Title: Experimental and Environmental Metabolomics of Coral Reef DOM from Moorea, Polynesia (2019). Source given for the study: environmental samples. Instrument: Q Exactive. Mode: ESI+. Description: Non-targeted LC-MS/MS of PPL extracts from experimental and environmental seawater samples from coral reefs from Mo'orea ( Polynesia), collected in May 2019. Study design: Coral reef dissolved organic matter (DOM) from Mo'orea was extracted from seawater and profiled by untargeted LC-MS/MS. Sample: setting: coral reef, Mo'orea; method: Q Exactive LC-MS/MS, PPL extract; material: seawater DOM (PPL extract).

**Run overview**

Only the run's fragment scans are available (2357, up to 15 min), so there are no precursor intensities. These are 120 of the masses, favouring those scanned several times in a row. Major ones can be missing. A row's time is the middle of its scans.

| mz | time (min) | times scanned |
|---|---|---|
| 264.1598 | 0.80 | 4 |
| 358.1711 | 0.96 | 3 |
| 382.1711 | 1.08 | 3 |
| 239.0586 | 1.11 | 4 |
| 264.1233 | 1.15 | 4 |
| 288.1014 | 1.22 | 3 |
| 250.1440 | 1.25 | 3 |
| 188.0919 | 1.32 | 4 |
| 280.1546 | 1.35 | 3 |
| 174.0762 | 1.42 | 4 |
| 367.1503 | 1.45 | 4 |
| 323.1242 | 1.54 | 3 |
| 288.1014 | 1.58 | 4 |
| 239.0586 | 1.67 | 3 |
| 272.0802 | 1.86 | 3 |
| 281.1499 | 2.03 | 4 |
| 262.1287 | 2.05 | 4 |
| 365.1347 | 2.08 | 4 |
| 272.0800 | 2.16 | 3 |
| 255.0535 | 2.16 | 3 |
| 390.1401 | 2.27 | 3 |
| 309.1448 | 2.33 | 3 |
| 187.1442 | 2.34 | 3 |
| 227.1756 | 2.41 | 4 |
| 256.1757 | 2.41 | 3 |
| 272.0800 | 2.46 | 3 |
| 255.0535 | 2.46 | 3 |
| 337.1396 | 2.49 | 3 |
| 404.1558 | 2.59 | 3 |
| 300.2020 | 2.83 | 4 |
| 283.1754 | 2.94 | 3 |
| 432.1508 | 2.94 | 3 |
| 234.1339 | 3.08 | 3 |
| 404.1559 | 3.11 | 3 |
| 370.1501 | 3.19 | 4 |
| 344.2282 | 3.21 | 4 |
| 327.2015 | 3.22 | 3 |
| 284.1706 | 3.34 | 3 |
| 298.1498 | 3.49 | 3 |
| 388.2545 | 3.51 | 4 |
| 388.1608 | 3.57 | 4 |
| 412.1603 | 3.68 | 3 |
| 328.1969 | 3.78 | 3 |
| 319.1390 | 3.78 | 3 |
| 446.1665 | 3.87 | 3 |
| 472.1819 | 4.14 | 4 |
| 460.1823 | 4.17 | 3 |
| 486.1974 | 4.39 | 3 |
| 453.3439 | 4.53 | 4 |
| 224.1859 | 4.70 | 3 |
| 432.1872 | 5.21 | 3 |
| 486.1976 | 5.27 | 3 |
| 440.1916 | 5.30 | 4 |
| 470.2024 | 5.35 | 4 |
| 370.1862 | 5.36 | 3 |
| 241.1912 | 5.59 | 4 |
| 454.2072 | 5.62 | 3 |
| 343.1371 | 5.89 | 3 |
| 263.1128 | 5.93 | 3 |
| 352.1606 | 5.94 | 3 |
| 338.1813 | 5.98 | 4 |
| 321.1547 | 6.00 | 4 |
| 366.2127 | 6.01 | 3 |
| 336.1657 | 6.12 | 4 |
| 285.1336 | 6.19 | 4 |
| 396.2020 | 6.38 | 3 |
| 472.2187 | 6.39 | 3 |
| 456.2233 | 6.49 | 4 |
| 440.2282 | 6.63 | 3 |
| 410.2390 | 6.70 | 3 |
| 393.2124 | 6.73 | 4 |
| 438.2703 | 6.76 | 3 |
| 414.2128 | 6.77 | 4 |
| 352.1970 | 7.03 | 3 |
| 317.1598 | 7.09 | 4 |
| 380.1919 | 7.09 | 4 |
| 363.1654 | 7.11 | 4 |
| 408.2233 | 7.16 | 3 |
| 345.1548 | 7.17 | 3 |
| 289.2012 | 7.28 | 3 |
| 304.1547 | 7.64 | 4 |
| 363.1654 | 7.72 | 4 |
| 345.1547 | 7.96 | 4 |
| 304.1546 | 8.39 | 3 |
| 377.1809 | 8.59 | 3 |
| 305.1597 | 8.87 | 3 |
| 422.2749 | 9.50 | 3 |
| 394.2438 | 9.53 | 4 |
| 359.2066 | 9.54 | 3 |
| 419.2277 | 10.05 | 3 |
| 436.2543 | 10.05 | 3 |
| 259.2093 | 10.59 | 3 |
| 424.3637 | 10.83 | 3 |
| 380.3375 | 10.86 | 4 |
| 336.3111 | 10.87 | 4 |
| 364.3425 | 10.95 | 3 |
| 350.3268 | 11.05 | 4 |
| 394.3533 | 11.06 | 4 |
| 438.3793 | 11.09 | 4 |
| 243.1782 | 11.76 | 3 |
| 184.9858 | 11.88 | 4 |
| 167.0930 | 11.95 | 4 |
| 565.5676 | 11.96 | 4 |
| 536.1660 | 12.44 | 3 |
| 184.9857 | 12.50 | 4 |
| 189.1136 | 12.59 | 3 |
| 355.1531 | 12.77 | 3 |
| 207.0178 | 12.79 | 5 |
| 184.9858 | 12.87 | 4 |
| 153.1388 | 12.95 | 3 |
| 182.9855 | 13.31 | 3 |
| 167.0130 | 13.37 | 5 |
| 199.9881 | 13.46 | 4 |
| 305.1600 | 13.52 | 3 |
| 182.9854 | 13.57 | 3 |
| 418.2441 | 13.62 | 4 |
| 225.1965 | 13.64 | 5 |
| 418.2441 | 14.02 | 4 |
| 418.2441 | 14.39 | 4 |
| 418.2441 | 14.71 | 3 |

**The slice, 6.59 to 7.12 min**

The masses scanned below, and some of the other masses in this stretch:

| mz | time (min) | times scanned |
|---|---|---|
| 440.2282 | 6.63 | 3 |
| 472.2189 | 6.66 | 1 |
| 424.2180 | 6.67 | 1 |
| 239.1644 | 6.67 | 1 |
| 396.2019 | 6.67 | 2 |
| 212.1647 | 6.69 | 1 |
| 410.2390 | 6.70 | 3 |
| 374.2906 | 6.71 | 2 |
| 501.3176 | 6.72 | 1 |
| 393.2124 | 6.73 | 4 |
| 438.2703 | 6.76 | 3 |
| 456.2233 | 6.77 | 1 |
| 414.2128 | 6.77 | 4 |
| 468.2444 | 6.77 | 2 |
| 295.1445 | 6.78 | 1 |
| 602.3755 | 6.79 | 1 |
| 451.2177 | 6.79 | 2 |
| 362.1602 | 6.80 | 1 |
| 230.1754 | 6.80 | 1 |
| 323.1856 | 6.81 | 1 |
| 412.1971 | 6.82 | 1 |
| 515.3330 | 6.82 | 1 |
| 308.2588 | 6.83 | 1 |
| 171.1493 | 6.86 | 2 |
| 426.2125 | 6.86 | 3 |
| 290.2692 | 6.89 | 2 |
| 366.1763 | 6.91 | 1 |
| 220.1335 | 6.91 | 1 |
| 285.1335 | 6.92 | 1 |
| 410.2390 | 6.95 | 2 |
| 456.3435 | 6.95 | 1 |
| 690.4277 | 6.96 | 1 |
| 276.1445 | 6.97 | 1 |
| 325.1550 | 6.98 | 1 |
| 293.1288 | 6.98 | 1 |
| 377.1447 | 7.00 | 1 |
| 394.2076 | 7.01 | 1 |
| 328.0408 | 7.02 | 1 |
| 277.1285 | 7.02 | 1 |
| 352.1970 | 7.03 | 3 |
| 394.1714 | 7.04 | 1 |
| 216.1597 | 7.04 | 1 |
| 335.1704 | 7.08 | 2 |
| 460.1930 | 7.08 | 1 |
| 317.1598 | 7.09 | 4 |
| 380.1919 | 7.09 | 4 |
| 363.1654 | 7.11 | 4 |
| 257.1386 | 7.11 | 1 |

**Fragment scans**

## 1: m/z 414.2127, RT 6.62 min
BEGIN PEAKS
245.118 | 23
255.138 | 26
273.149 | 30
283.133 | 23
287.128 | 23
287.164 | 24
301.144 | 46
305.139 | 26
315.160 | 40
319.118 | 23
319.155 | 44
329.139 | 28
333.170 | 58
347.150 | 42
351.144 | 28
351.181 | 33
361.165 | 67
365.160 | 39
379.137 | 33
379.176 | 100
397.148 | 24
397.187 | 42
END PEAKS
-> Likely formula C20H28O8 ([M+NH4]+, ion C20H32NO8+).

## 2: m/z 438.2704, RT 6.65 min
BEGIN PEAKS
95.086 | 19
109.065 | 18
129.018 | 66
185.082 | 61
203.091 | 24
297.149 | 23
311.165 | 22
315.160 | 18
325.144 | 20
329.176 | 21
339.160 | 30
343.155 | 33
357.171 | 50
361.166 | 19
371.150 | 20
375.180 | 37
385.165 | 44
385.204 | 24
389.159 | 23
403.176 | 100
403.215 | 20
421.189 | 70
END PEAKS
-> Likely formula C20H36O9 ([M+NH4]+, ion C20H40NO9+). Some main peaks are unassigned, so the spectrum may be mixed.

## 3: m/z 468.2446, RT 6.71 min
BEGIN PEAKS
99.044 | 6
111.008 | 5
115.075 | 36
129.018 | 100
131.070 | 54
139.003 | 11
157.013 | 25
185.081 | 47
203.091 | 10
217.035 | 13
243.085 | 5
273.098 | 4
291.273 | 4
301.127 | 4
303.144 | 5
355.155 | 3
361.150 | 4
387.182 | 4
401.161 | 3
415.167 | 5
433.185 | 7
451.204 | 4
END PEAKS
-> Peaks explained: 131.070 C6H11O3+, 129.018 C5H5O4+. Likely formula C20H34O11 ([M+NH4]+, ion C20H38NO11+).

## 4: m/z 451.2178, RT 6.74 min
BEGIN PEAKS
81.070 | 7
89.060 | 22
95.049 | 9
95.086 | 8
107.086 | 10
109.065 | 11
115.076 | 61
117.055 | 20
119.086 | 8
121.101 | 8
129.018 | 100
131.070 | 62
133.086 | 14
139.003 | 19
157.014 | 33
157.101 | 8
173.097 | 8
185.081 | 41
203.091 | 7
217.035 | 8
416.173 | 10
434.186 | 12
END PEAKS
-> Appears at about the same time as scan 3, and together they fit one molecule, C20H34O11, as [M+NH4]+ there and [M+H]+ here. That would make the ion C20H35O11+.

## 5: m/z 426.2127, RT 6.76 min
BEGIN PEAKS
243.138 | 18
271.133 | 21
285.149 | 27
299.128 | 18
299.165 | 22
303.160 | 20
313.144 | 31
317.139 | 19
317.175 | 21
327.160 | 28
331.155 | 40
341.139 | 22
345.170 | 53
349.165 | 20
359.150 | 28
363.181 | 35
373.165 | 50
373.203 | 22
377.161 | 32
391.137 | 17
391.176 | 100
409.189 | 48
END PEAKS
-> Fragment formulas: 391.176 C21H27O7+, 373.165 C21H25O6+, 345.170 C20H25O5+. Likely formula C21H28O8 ([M+NH4]+, ion C21H32NO8+).

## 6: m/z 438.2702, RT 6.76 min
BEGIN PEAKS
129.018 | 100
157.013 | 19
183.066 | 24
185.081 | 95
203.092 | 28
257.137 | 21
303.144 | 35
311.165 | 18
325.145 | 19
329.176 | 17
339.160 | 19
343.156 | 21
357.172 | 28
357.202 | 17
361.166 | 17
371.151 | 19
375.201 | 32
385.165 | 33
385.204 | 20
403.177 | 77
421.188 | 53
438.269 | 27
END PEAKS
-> Likely formula C20H36O9 ([M+NH4]+, ion C20H40NO9+). Some main peaks are unassigned, so the spectrum may be mixed.

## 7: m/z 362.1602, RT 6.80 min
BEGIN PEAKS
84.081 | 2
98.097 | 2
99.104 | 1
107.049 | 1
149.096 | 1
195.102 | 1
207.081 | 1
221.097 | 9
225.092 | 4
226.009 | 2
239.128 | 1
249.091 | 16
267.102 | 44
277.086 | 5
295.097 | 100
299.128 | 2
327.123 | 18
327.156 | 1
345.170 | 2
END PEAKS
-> Composition C19H24NO6+; not identified further.

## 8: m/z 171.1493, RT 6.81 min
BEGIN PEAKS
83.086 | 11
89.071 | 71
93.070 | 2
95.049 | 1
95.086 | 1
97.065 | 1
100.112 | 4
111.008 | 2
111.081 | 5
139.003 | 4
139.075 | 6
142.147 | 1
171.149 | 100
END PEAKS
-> Likely formula C9H18N2O ([M+H]+, ion C9H19N2O+).
Possible structures for C9H18N2O [M+H]+ (probability):
  0.08 2-amino-N-cyclohexylpropanamide, CC(N)C(=O)NC1CCCCC1
  0.04 2-(methylamino)-N-(1-methylcyclopentyl)acetamide, CNCC(=O)NC1(C)CCCC1
  0.04 1-Cyclohexyl-3-ethylurea, CCNC(=O)NC1CCCCC1
  0.84 something else

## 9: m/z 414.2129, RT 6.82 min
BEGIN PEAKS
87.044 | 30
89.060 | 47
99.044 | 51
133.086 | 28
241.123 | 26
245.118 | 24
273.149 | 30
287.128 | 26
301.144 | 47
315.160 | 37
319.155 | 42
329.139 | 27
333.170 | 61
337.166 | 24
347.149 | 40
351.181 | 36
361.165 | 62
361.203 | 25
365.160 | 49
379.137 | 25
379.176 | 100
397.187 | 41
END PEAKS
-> Likely formula C20H28O8 ([M+NH4]+, ion C20H32NO8+).

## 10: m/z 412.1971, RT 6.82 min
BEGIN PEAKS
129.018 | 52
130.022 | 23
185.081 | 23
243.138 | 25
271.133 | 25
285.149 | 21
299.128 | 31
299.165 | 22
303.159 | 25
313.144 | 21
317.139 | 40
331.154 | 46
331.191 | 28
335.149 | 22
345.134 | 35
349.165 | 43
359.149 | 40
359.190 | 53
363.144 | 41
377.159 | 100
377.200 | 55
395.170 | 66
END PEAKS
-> Likely formula C20H26O8 ([M+NH4]+, ion C20H30NO8+).

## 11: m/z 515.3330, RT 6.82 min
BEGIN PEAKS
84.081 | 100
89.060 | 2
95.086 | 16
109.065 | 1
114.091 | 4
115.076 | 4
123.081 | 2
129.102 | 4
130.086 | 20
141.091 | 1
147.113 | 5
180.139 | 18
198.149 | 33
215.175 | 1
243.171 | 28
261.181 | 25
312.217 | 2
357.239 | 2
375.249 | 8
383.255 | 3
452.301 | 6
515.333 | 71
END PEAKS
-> Likely formula C26H46N2O8 ([M+H]+, ion C26H47N2O8+).

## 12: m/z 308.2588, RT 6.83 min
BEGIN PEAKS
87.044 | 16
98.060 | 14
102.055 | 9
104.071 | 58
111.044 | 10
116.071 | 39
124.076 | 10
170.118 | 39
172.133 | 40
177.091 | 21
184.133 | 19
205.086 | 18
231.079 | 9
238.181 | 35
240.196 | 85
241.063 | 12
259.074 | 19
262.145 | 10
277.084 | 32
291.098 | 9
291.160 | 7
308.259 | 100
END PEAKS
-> Ion formula probably C19H34NO2+.

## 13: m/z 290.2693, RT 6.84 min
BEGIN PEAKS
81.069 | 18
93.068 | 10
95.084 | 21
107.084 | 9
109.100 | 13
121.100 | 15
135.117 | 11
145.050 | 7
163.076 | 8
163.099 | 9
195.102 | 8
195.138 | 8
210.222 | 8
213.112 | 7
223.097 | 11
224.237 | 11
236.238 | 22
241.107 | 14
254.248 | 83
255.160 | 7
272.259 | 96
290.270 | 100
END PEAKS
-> Fragment formulas: 272.259 C16H34NO2+, 254.248 C16H32NO+, 236.238 C16H30N+, 135.117 C10H15+. Likely formula C16H35NO3 ([M+H]+, ion C16H36NO3+).

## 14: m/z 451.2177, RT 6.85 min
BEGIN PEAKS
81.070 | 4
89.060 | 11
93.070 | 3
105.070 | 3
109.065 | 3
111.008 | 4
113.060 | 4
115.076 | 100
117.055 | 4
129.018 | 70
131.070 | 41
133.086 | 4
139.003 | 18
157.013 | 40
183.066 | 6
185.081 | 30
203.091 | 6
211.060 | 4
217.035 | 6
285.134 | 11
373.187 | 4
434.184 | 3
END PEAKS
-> Elutes with scan 3, and together they fit one molecule, C20H34O11, as [M+NH4]+ there and [M+H]+ here. The ion is then C20H35O11+.

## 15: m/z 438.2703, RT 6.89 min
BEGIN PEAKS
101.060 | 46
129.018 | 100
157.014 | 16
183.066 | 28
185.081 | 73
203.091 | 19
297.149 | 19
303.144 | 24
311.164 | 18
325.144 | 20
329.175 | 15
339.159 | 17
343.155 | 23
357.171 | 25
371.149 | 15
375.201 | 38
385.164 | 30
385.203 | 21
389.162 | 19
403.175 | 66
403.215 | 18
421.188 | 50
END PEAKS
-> Likely formula C20H36O9 ([M+NH4]+, ion C20H40NO9+). Some main peaks are unassigned, so the spectrum may be mixed.

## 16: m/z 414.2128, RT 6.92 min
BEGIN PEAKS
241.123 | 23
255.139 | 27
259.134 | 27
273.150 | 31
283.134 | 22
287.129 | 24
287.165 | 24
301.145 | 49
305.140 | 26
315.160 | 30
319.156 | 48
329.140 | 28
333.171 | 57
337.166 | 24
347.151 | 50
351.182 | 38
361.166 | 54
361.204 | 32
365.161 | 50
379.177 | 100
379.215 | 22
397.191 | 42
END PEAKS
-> Assigned product ions: 361.166 C20H25O6+, 329.140 C19H21O5+, 315.160 C19H23O4+, 287.129 C17H19O4+, 273.150 C17H21O3+, 255.139 C17H19O2+. Likely formula C20H28O8 ([M+NH4]+, ion C20H32NO8+).

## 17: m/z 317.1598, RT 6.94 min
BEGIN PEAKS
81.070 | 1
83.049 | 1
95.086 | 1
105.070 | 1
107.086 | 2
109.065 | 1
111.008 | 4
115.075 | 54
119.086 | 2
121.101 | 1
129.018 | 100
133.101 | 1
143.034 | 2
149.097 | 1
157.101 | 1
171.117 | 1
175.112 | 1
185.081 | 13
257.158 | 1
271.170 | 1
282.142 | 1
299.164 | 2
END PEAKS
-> Ion formula probably C15H25O7+.

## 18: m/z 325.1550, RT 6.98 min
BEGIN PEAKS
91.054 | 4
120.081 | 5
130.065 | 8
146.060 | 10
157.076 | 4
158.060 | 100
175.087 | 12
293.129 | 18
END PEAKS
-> Likely formula C19H20N2O3 ([M+H]+, ion C19H21N2O3+).
Possible structures for C19H20N2O3 [M+H]+ (probability):
  0.17 COC1(CCNC(=O)Cc2ccccc2)C(=O)Nc2ccccc21 (in silico)
  0.83 something else

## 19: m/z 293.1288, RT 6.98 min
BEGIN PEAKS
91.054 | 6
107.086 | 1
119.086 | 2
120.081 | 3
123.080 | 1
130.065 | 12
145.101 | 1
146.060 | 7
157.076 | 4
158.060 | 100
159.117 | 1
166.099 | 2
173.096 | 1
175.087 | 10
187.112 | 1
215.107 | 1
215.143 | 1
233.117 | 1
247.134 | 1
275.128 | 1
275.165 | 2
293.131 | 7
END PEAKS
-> Composition C18H17N2O2+; not identified further.

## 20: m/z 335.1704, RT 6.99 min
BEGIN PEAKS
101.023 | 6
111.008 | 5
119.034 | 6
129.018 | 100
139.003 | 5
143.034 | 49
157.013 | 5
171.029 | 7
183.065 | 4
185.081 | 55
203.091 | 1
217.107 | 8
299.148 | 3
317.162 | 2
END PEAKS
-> Likely formula C15H26O8 ([M+H]+, ion C15H27O8+). Class: Carboxylic acids and derivatives.

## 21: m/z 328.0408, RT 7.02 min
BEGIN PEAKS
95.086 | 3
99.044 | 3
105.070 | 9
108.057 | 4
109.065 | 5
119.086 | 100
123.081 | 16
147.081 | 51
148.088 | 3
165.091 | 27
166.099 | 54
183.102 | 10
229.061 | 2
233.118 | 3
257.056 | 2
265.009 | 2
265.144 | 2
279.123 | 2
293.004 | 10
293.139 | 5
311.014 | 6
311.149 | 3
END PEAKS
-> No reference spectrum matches. Tentative formulas, best first: C14H15ClNO4S+, score 0.36. Low-mass fragments fit 123.081 C8H11O+, 119.086 C9H11+, 105.070 C8H9+.

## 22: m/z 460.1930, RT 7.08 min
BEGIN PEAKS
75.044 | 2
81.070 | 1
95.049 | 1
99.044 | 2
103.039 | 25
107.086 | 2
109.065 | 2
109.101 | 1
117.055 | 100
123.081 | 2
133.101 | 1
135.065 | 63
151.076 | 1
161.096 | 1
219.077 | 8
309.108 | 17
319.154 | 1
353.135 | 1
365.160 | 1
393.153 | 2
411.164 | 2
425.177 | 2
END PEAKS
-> Assigned ions: 135.065 C5H11O4+, 117.055 C5H9O3+, 103.039 C4H7O3+. Ion formula probably C19H30N3O10+.

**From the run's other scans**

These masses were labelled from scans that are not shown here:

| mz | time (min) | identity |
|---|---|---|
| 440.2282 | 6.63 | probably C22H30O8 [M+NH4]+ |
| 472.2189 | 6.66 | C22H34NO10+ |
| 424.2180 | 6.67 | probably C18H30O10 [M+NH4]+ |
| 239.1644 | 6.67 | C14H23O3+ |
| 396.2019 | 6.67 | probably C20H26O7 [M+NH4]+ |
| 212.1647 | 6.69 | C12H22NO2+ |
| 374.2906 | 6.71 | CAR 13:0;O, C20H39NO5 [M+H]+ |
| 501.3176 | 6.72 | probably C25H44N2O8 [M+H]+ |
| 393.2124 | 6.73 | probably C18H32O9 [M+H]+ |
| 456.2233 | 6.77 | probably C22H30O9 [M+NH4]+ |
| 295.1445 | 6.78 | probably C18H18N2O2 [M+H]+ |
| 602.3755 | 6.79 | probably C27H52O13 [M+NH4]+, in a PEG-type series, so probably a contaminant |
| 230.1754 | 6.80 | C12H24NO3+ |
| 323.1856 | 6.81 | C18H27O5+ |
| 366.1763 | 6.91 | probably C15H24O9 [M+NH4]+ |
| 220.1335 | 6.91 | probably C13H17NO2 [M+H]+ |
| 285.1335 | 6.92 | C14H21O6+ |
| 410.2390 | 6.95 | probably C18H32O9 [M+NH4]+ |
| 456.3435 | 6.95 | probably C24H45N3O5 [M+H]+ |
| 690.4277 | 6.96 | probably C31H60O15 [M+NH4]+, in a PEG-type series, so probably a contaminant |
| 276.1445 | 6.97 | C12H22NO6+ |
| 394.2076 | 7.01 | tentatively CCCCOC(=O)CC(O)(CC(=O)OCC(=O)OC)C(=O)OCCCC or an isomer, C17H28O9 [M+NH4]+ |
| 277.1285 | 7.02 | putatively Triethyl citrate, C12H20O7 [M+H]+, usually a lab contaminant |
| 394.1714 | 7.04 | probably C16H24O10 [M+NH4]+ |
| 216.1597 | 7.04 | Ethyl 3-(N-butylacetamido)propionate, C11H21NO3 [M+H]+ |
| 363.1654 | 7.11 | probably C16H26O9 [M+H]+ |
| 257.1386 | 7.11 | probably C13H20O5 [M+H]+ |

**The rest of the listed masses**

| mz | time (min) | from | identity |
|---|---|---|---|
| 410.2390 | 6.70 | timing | probably [M+NH4]+ of the molecule that gives 393.2124 (C18H32O9) |
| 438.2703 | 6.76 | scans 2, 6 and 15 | probably C20H36O9 [M+NH4]+ (the spectrum may be mixed) |
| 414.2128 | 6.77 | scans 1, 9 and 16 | probably C20H28O8 [M+NH4]+ |
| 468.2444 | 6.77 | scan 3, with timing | probably [M+NH4]+ of the molecule that gives 451.2177 (C20H34O11) |
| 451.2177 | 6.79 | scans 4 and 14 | probably C20H34O11 [M+H]+ |
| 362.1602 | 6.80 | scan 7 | C19H24NO6+ |
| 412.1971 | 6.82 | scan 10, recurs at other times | probably C20H26O8 [M+NH4]+ (perhaps background, or a peak's tail) |
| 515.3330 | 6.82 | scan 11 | probably C26H46N2O8 [M+H]+ |
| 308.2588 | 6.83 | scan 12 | tentatively C19H34NO2+ |
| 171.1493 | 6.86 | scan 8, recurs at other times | probably C9H18N2O [M+H]+ (perhaps background, or a peak's tail) |
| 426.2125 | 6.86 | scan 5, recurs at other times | probably C21H28O8 [M+NH4]+ (perhaps background, or a peak's tail) |
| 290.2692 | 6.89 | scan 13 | probably C16H35NO3 [M+H]+ |
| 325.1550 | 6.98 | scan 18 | probably C19H20N2O3 [M+H]+ |
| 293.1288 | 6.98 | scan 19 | C18H17N2O2+ |
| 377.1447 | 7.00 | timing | probably [M+H]+ of the molecule that gives 394.1714 (C16H24O10) |
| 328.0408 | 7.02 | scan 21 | unlabelled |
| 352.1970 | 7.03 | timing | probably [M+NH4]+ of the molecule that gives 335.1704 (C15H26O8) |
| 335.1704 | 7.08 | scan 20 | probably C15H26O8 [M+H]+ |
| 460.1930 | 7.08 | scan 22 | tentatively C19H30N3O10+ |
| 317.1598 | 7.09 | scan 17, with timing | probably [M+H-H2O]+ of the molecule that gives 335.1704 (C15H26O8) |
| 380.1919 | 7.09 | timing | probably [M+NH4]+ of the molecule that gives 363.1654 (C16H26O9) |

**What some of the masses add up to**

- At 6.73 min, 2 masses probably come from one molecule, C18H32O9: 393.2124 [M+H]+ and 410.2390 [M+NH4]+.
- At 6.79 min, 2 masses probably come from one molecule, C20H34O11: 451.2177 [M+H]+ and 468.2444 [M+NH4]+.
- At 7.04 min, 2 masses probably come from one molecule, C16H24O10: 394.1714 [M+NH4]+ and 377.1447 [M+H]+.
- At 7.08 min, 3 masses probably come from one molecule, C15H26O8: 335.1704 [M+H]+, 352.1970 [M+NH4]+ and 317.1598 [M+H-H2O]+.
- At 7.11 min, 2 masses probably come from one molecule, C16H26O9: 363.1654 [M+H]+ and 380.1919 [M+NH4]+.